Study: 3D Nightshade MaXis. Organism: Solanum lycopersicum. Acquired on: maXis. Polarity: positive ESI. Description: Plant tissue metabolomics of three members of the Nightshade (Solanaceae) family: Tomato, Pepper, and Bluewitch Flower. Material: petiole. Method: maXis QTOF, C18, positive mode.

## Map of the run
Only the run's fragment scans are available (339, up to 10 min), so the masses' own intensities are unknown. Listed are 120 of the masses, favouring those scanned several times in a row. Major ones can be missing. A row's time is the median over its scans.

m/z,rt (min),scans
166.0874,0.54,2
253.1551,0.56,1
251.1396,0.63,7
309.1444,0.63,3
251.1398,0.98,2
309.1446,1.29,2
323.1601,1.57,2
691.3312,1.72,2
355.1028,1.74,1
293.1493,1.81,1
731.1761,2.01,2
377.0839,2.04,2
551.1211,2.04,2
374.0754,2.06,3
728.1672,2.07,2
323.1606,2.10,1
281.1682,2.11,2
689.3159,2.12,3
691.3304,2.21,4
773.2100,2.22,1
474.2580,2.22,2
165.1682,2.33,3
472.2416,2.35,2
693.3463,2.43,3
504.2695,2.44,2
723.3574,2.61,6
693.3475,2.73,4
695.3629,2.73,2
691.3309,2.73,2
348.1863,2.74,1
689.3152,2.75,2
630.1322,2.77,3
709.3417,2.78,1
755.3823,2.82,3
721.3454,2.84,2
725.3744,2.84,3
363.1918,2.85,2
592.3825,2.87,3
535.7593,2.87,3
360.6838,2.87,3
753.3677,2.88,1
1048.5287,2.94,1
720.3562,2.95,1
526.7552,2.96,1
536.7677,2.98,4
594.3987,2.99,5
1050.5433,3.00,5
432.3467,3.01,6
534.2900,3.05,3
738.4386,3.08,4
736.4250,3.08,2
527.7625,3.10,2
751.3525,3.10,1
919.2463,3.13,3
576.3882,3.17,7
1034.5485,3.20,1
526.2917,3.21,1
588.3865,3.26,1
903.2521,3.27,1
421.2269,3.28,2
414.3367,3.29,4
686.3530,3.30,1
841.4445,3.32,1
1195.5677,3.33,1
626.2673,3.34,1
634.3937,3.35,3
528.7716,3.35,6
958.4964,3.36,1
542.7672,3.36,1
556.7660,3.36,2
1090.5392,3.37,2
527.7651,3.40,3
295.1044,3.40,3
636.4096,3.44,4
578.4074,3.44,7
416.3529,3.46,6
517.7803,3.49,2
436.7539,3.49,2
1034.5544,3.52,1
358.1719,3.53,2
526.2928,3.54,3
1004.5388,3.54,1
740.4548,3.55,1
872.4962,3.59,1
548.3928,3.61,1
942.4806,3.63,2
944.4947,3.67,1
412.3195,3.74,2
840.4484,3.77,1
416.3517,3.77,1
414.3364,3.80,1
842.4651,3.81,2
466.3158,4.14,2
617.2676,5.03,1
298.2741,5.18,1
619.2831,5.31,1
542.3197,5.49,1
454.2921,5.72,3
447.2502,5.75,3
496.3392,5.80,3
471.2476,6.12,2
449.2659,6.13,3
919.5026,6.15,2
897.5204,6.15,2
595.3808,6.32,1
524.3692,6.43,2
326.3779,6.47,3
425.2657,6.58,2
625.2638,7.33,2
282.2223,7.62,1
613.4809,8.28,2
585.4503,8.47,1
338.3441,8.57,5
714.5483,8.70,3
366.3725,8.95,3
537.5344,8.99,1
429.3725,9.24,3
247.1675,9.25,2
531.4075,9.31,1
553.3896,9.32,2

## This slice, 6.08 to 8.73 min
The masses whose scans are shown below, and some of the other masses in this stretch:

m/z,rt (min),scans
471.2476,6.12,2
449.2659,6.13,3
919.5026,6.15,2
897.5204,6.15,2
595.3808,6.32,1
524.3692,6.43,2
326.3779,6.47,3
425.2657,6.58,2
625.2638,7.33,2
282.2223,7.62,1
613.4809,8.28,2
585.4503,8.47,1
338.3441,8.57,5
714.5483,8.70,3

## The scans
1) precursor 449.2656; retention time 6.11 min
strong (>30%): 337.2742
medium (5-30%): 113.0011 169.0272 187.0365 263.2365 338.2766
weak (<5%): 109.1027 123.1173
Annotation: Tentatively CCCCCC=CCC=CCCCCCCCC(=O)OCC(O)COP(=O)(O)OC or a related isomer (C22H41O7P, [M+H]+). Likely class: Glycerophospholipids.

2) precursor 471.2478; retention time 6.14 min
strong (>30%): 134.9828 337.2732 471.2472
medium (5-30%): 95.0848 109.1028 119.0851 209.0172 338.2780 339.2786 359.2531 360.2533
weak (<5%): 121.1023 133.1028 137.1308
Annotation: Elutes with scan 1, and together they fit one molecule, C22H41O7P, as [M+H]+ there and [M+Na]+ here. Assigned ions: 359.2531 C21H36NaO3+, 209.0172 C4H11NaO6P+, 119.0851 C9H11+. Tentatively CCCCCC=CCC=CCCCCCCCC(=O)OCC(O)COP(=O)(O)OC or a related isomer (C22H41O7P, [M+Na]+). Likely class: Glycerophospholipids.

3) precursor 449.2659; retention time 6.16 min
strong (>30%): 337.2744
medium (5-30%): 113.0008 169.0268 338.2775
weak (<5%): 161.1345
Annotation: Assigned product ions: 337.2744 C21H37O3+, 169.0268 C4H10O5P+, 113.0008 CH6O4P+. Tentatively CCCCCC=CCC=CCCCCCCCC(=O)OCC(O)COP(=O)(O)OC or a related isomer (C22H41O7P, [M+H]+). Likely class: Glycerophospholipids.

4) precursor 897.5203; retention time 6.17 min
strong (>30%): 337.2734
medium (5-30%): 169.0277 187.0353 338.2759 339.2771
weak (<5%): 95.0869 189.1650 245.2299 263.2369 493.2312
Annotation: Comes out with scan 1, and together they fit one molecule, C22H41O7P, as [M+H]+ there and [2M+H]+ here. So this ion is probably C44H83O14P2+.

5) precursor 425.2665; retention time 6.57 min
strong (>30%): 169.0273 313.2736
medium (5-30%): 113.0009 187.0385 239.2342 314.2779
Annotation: Assigned ions: 313.2736 C19H37O3+, 113.0009 CH6O4P+. Tentatively CCCCCCCCCCCCCCCC(=O)OCC(O)COP(=O)(O)OC or a related isomer (C20H41O7P, [M+H]+). Likely class: Glycerophospholipids.

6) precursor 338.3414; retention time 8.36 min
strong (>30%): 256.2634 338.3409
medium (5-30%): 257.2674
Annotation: Likely N-cyclohexylhexadecanamide, CCCCCCCCCCCCCCCC(=O)NC1CCCCC1 or a close isomer (C22H43NO, [M+H]+). Likely class: Fatty Acyls.

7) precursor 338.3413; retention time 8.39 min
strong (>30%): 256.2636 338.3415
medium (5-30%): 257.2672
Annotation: Likely N-cyclohexylhexadecanamide, CCCCCCCCCCCCCCCC(=O)NC1CCCCC1 or a close isomer (C22H43NO, [M+H]+). Likely class: Fatty Acyls.

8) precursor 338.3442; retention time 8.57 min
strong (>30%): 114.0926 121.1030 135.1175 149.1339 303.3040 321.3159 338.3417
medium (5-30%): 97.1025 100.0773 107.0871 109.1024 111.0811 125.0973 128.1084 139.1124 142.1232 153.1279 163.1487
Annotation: Assigned product ions: 321.3159 C22H41O+, 303.3040 C22H39+, 142.1232 C8H16NO+, 135.1175 C10H15+, 125.0973 C8H13O+, 114.0926 C6H12NO+. Probably FA 22:1 amide, C22H43NO, as [M+H]+.

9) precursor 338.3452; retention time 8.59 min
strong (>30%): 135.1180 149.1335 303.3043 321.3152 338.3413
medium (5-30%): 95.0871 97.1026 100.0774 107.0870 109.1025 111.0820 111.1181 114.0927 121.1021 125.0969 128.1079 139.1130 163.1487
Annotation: Low-mass fragments fit 135.1180 C10H15+, 125.0969 C8H13O+, 121.1021 C9H13+, 111.1181 C8H15+, 109.1025 C8H13+.

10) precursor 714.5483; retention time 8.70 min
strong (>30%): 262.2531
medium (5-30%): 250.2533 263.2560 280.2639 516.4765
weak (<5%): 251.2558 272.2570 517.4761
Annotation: Fragments: 516.4765 C34H62NO2+, 280.2639 C18H34NO+, 262.2531 C18H32N+, 250.2533 C17H32N+. Tentatively the lipid HexCer 34:2;O3 (C40H75NO9, [M+H]+).

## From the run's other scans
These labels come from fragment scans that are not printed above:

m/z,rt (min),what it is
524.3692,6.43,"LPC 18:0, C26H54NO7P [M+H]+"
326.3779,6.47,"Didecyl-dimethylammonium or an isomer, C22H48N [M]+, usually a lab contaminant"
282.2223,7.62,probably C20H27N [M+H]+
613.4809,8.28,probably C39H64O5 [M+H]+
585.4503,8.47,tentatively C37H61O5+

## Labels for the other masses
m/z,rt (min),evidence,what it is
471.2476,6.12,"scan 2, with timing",probably [M+Na]+ of the molecule that gives 449.2659 (tentatively CCCCCC=CCC=CCCCCCCCC(=O)OCC(O)COP(=O)(O)OC or an isomer)
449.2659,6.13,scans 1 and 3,"tentatively CCCCCC=CCC=CCCCCCCCC(=O)OCC(O)COP(=O)(O)OC or an isomer, C22H41O7P [M+H]+"
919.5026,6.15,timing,probably [2M+Na]+ of the molecule that gives 449.2659 (tentatively CCCCCC=CCC=CCCCCCCCC(=O)OCC(O)COP(=O)(O)OC or an isomer)
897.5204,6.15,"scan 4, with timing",probably [2M+H]+ of the molecule that gives 449.2659 (tentatively CCCCCC=CCC=CCCCCCCCC(=O)OCC(O)COP(=O)(O)OC or an isomer)
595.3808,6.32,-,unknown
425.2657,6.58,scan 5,"tentatively CCCCCCCCCCCCCCCC(=O)OCC(O)COP(=O)(O)OC or an isomer, C20H41O7P [M+H]+"
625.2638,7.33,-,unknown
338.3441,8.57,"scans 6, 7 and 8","likely N-cyclohexylhexadecanamide or an isomer, C22H43NO [M+H]+, usually a lab contaminant"
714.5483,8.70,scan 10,"tentatively HexCer 34:2;O3, C40H75NO9 [M+H]+"

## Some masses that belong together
- At 6.13 min, 4 masses probably come from one molecule, tentatively CCCCCC=CCC=CCCCCCCCC(=O)OCC(O)COP(=O)(O)OC or an isomer (C22H41O7P): 449.2659 [M+H]+, 471.2476 [M+Na]+, 897.5204 [2M+H]+ and 919.5026 [2M+Na]+.